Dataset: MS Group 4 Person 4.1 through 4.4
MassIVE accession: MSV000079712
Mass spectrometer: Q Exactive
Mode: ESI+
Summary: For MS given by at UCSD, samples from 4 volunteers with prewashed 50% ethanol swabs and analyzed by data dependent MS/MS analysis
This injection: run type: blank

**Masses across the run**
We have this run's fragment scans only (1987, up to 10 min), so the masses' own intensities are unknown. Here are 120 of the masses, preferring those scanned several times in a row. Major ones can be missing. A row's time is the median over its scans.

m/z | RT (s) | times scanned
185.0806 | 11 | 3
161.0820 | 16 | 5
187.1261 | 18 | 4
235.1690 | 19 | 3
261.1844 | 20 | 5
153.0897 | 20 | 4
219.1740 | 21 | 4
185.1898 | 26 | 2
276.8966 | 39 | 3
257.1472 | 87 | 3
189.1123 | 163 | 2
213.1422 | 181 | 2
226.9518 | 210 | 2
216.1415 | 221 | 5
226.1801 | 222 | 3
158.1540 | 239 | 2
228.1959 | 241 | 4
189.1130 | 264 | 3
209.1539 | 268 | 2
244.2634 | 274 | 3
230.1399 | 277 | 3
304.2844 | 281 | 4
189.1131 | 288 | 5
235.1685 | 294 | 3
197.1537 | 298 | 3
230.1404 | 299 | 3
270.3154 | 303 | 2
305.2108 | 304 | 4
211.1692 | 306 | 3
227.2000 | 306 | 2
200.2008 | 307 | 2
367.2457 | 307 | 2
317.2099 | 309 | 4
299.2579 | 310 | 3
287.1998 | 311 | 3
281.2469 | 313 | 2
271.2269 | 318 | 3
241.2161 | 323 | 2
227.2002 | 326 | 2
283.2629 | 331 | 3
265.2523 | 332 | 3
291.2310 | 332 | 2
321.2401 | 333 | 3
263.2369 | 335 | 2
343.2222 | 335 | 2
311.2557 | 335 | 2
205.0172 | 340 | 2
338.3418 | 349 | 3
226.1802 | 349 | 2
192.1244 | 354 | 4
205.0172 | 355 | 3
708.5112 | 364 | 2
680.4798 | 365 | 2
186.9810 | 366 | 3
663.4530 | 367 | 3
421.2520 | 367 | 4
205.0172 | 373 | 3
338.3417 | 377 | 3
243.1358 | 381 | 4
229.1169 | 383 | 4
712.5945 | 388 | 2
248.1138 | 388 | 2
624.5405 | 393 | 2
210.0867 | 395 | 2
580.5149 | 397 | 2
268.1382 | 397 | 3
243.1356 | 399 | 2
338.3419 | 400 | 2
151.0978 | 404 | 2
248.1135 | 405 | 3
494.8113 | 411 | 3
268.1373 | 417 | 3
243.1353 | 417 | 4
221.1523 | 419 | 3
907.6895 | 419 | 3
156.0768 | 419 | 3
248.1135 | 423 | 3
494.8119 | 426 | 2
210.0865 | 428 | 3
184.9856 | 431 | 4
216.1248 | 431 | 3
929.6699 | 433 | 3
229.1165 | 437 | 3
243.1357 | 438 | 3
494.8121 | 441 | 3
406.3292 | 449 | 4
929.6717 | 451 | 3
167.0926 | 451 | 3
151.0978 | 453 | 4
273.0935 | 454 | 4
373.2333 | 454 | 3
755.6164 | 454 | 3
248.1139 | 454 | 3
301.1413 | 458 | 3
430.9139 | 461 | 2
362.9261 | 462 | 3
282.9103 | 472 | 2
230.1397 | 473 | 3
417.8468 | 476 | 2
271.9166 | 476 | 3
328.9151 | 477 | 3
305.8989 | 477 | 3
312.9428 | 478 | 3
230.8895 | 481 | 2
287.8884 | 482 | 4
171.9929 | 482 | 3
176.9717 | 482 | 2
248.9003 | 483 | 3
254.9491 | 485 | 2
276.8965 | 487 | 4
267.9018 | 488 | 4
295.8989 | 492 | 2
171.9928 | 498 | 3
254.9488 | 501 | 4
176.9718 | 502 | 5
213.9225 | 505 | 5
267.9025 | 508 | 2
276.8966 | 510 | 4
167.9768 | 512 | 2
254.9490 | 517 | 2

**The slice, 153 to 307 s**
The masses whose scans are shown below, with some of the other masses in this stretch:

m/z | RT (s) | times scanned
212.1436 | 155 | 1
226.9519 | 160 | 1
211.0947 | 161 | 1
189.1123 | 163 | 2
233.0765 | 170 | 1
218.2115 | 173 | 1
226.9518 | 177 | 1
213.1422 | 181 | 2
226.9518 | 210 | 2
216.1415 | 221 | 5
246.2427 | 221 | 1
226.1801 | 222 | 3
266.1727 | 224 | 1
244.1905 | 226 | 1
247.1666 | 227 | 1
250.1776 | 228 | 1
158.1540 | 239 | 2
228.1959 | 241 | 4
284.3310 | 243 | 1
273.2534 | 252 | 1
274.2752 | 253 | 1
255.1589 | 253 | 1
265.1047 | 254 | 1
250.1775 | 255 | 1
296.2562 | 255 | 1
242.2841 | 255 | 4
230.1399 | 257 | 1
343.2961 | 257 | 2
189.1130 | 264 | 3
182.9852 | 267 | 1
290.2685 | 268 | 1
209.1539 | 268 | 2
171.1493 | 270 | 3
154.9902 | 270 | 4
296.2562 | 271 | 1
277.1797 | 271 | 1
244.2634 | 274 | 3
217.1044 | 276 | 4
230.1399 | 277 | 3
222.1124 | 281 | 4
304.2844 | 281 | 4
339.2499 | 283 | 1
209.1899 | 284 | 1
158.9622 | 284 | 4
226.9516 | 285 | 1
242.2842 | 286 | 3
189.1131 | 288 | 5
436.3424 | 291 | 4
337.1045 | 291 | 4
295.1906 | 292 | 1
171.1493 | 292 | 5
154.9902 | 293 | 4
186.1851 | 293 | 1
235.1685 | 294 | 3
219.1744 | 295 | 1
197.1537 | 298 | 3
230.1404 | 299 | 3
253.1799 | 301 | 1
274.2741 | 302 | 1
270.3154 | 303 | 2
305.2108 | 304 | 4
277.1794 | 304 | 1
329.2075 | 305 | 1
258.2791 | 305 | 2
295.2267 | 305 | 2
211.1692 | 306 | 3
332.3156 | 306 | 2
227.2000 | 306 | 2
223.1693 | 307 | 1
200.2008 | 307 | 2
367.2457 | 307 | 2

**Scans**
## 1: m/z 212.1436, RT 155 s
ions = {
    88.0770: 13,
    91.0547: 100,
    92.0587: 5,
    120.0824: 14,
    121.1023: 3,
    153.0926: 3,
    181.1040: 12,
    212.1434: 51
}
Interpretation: The ion is C15H18N+. Confidence 1.00. Class: Benzene and substituted derivatives.
Fragment ions:
  m/z 212.1434 precursor
  m/z 91.0547 C7H7+

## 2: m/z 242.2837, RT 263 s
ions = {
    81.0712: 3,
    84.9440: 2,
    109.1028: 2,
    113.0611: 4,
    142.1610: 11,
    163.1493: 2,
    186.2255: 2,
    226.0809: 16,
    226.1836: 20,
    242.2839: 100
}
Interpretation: The ion is C16H36N+. This scan alone may not settle the call.

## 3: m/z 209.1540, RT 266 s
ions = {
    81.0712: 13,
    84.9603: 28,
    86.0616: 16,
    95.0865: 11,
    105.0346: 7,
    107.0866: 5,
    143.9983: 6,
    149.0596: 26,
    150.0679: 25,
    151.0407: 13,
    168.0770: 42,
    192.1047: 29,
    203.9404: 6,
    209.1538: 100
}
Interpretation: Tentative composition C13H21O2+. This scan alone may not settle the call. Some main peaks are unassigned, so the spectrum may be mixed.

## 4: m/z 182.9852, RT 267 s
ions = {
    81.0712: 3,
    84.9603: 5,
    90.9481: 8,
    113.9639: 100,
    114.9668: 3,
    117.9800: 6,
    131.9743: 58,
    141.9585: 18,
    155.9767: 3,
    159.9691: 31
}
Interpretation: Likely inorganic or metal-containing ion. Confidence 0.80.

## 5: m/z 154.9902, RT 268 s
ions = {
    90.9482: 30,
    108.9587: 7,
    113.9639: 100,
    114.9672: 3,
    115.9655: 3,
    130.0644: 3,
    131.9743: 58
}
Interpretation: Likely inorganic or metal-containing ion. Confidence 0.80.

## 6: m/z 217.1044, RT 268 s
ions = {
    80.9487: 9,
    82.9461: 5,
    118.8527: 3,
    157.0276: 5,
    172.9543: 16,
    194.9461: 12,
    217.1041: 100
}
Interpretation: Likely inorganic or metal-containing ion. Confidence 0.80.

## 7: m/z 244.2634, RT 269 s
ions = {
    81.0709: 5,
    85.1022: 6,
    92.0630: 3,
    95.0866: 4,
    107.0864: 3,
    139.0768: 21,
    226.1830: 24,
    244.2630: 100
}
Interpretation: Tentative composition C15H34NO+.

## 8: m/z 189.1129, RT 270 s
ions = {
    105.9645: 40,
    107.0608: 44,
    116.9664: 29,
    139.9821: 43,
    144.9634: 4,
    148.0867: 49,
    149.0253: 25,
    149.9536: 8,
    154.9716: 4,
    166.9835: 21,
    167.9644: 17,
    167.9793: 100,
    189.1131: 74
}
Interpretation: Tentative composition C9H17O4+. This scan alone may not settle the call. Some main peaks are unassigned, so the spectrum may be mixed.

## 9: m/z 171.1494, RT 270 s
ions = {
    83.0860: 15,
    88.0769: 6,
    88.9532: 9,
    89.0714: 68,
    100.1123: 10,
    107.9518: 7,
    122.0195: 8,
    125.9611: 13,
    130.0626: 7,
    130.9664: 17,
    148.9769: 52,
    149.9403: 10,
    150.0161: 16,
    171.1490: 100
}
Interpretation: Tentative composition C9H19N2O+.

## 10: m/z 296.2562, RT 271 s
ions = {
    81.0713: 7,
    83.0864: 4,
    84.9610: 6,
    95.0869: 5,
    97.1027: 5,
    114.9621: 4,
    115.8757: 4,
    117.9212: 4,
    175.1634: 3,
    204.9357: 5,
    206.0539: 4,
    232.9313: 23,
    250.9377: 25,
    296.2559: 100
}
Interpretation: The ion is C16H35NNaO2+. This ion alone may not settle the call.

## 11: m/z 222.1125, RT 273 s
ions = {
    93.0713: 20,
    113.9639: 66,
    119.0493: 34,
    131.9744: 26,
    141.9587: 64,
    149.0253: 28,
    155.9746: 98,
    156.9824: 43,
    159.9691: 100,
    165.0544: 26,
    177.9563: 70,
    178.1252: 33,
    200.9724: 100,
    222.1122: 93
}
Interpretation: Tentative composition C12H16NO3+. The call may need more than this one scan. Some main peaks are unassigned, so the spectrum may be mixed.

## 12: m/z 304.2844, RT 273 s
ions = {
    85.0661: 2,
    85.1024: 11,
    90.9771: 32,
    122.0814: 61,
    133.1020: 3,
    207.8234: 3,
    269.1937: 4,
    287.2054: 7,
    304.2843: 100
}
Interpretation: Tentatively N,N-bis(2-hydroxyethyl)tridecan-1-amine oxide, CCCCCCCCCCCCC[N+]([O-])(CCO)CCO or a related isomer (C17H37NO3, [M+H]+). Confidence 0.59. Class: Organonitrogen compounds. This scan alone may not settle the call.
Fragment ions:
  m/z 304.2843 precursor
  m/z 133.1020 C10H13+
  m/z 122.0814 C4H12NO3+
  m/z 85.1024 C6H13+

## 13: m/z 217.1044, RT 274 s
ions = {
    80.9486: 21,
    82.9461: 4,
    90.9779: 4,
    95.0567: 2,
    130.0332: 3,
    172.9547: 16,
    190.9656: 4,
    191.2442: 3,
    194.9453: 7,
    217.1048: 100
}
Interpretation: Likely inorganic or metal-containing ion. Confidence 0.80.

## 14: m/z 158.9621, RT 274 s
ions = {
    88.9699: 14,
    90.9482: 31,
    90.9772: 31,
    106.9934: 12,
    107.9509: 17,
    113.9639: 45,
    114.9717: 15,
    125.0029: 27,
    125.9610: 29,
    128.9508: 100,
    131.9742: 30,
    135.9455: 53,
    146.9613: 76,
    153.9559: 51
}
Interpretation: Likely salt cluster ion. Confidence 0.80.

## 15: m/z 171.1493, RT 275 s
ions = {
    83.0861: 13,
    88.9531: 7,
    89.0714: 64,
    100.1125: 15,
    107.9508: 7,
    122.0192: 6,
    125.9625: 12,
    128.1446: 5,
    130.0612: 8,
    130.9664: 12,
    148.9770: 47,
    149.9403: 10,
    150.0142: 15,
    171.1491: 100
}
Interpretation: Ion C9H19N2O+, likely [M+H]+ of C9H18N2O; structure open.

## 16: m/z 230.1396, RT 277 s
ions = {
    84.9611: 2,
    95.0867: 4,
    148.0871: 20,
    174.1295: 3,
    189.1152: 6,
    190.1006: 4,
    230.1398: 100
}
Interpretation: Ion C12H16N5+, likely [M+H]+ of C12H15N5; structure open. Confidence 0.92. Class: Diazines. This scan alone may not settle the call.
Fragment ions:
  m/z 230.1398 precursor
  m/z 148.0871 C8H10N3+ (loss of C4H6N2)
  m/z 95.0867 C7H11+
Possible structures for C12H15N5 [M+H]+ (probability):
  Cc1cc(Nc2cc(C)nc(C)n2)nc(C)n1 (0.34)
  none of these (0.66)

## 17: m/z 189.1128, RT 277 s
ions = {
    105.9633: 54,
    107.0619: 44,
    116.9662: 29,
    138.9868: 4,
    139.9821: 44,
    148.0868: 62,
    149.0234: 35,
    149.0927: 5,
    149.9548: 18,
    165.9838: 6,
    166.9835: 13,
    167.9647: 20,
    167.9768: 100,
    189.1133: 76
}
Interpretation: Tentative composition C9H17O4+. This scan alone may not settle the call. Some main peaks are unassigned, so the spectrum may be mixed.

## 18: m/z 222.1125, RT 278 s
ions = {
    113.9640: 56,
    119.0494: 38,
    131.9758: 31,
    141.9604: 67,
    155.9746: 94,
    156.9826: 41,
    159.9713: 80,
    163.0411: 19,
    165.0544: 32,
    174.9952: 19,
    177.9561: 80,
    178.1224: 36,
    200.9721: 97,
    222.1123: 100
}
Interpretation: Tentative composition C12H16NO3+. The call may need more than this one scan. Some main peaks are unassigned, so the spectrum may be mixed.

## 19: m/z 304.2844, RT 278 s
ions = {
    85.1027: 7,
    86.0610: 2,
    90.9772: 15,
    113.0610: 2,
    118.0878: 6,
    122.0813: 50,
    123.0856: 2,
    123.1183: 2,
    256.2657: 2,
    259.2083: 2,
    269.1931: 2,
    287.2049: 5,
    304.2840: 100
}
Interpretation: Ion C17H38NO3+, likely [M+H]+ of C17H37NO3; structure open. This scan alone may not settle the call. Confidence 0.86.
Fragment ions:
  m/z 304.2840 precursor
  m/z 122.0813 C4H12NO3+
  m/z 86.0610 C4H8NO+

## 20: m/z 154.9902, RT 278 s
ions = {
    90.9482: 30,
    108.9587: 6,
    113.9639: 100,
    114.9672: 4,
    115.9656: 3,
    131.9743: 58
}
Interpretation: Likely inorganic or metal-containing ion. Confidence 0.80.

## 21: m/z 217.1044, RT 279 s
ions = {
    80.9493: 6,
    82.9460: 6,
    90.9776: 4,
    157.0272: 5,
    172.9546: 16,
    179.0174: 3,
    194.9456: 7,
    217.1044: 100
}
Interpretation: Likely inorganic or metal-containing ion. Confidence 0.80.

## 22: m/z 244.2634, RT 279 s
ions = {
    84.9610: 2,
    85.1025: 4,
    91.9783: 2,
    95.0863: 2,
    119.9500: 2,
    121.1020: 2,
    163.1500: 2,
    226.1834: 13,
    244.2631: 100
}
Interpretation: Tentative composition C15H34NO+. This scan alone may not settle the call.

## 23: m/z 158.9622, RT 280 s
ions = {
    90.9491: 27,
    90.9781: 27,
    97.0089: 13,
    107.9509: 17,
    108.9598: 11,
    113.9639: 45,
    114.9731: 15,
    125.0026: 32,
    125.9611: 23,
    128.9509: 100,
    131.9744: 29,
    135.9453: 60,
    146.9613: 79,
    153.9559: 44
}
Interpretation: Likely salt cluster ion. Confidence 0.80.

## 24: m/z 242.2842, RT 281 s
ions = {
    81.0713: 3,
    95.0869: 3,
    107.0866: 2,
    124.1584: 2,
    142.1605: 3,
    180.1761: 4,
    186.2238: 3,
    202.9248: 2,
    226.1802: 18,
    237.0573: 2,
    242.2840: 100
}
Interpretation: Tentative composition C16H36N+. This scan alone may not settle the call.

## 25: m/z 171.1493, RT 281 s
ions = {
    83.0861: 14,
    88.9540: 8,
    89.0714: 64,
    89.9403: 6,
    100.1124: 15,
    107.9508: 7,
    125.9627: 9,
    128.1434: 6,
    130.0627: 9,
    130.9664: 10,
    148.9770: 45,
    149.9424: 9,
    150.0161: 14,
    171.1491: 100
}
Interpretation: Ion C9H19N2O+, likely [M+H]+ of C9H18N2O; structure open.

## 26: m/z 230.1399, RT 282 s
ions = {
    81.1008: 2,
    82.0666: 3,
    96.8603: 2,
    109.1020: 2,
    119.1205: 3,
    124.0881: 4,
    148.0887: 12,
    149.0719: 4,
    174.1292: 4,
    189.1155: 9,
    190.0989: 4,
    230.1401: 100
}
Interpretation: The ion is C12H16N5+. This scan alone may not settle the call.

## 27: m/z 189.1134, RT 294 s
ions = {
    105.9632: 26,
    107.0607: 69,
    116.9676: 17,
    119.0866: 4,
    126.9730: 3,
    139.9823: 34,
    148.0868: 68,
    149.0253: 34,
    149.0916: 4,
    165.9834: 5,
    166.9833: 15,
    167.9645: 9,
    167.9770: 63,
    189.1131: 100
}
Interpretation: Tentative composition C10H13N4+. The call may need more than this one scan.

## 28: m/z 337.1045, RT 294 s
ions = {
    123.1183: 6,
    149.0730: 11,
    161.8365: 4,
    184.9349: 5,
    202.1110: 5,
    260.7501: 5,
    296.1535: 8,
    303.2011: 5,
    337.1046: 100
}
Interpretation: Tentative composition C15H22KO6+. This ion alone may not settle the call.

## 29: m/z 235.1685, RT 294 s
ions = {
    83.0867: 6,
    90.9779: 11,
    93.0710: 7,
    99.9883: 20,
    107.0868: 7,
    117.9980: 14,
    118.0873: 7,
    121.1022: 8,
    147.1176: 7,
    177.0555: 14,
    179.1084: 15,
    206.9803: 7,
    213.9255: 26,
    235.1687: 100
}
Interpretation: Tentative composition C15H23O2+. This scan alone may not settle the call.

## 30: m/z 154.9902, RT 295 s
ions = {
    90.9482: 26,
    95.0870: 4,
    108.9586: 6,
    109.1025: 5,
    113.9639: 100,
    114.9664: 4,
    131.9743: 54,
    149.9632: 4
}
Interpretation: Likely inorganic or metal-containing ion. Confidence 0.80.

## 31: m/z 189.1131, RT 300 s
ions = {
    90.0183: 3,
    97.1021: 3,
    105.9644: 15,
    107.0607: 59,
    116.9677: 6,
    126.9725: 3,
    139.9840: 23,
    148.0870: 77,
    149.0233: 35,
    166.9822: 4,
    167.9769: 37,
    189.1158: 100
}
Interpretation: Small ions: 148.0870 C8H10N3+, 107.0607 C6H7N2+.

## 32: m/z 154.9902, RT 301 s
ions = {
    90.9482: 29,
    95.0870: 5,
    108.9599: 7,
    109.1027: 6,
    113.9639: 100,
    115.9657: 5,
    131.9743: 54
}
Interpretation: Probably not a sample metabolite as such: iron adduct ion, FeC4H7N2O+. Confidence 0.92.

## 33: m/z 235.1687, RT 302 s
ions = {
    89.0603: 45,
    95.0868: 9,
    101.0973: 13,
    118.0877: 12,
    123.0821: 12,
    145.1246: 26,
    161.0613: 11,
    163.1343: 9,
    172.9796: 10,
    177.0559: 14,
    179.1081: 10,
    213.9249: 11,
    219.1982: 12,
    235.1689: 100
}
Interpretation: The ion is C15H23O2+. This scan alone may not settle the call.

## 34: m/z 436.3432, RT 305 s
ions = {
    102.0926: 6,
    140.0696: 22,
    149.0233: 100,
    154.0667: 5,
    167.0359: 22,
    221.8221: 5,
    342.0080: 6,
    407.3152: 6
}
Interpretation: Tentative composition C26H46NO4+. Confidence 0.72. Class: Benzene and substituted derivatives.
Fragment ions:
  m/z 149.0233 C8H5O3+
  m/z 102.0926 C5H12NO+

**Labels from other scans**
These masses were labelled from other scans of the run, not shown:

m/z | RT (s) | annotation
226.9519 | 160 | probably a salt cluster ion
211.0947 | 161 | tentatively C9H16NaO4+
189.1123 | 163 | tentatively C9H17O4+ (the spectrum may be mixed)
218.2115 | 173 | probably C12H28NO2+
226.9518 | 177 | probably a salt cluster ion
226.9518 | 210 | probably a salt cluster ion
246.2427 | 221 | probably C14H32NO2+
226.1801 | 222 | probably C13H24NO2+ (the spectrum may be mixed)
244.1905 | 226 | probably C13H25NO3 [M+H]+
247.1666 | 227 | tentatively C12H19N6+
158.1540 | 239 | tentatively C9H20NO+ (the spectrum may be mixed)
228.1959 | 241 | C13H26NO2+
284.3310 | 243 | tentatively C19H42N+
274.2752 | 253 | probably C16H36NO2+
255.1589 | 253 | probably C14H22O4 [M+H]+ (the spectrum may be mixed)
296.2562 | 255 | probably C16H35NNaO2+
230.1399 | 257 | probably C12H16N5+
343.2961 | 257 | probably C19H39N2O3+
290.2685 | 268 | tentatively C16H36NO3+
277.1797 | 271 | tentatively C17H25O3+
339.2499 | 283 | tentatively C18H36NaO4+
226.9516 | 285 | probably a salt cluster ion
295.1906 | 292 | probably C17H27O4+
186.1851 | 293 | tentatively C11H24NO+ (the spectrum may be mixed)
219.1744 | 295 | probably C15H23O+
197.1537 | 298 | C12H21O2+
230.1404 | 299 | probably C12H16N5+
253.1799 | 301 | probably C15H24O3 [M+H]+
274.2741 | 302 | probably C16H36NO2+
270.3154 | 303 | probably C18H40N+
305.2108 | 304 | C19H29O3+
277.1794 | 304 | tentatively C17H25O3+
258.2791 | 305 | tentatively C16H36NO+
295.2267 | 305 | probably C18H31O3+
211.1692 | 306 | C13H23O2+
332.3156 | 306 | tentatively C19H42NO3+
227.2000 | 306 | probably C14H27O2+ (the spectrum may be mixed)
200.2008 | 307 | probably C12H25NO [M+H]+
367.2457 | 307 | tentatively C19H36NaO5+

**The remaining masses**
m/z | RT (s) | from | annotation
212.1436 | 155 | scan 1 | C15H18N+
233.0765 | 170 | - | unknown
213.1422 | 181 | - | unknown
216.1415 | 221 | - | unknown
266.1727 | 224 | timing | probably [M+Na]+ of the molecule that gives 244.1905 (C13H25NO3)
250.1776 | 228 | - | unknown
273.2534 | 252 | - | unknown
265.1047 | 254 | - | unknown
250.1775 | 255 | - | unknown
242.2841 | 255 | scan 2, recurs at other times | probably C16H36N+ (perhaps background, or a peak's tail)
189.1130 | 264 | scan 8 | tentatively C9H17O4+ (the spectrum may be mixed)
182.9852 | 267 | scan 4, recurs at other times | probably an inorganic or metal-containing ion (perhaps background, or a peak's tail)
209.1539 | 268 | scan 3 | tentatively C13H21O2+ (the spectrum may be mixed)
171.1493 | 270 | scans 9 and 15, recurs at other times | probably C9H18N2O [M+H]+ (perhaps background, or a peak's tail)
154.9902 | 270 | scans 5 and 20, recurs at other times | probably an inorganic or metal-containing ion (perhaps background, or a peak's tail)
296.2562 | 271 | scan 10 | probably C16H35NNaO2+
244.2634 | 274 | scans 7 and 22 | tentatively C15H34NO+
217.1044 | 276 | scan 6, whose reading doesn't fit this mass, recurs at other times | unknown (perhaps background, or a peak's tail)
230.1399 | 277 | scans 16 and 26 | probably C12H15N5 [M+H]+
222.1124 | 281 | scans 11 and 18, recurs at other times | tentatively C12H16NO3+ (the spectrum may be mixed) (perhaps background, or a peak's tail)
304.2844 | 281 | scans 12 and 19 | tentatively N,N-bis(2-hydroxyethyl)tridecan-1-amine oxide or an isomer, C17H37NO3 [M+H]+, usually a lab contaminant
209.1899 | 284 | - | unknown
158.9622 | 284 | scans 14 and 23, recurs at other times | probably a salt cluster ion (perhaps background, or a peak's tail)
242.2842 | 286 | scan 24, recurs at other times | tentatively C16H36N+ (perhaps background, or a peak's tail)
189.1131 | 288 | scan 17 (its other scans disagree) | tentatively C9H17O4+ (the spectrum may be mixed)
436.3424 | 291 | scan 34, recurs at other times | tentatively C26H46NO4+ (perhaps background, or a peak's tail)
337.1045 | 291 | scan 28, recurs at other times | tentatively C15H22KO6+ (perhaps background, or a peak's tail)
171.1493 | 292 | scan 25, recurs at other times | probably C9H18N2O [M+H]+ (perhaps background, or a peak's tail)
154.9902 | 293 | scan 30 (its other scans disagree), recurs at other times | probably an inorganic or metal-containing ion (perhaps background, or a peak's tail)
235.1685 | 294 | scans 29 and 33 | tentatively C15H23O2+
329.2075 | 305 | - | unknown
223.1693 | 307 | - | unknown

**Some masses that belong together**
- At 226 s, 2 masses probably come from one molecule, C13H25NO3: 244.1905 [M+H]+ and 266.1727 [M+Na]+.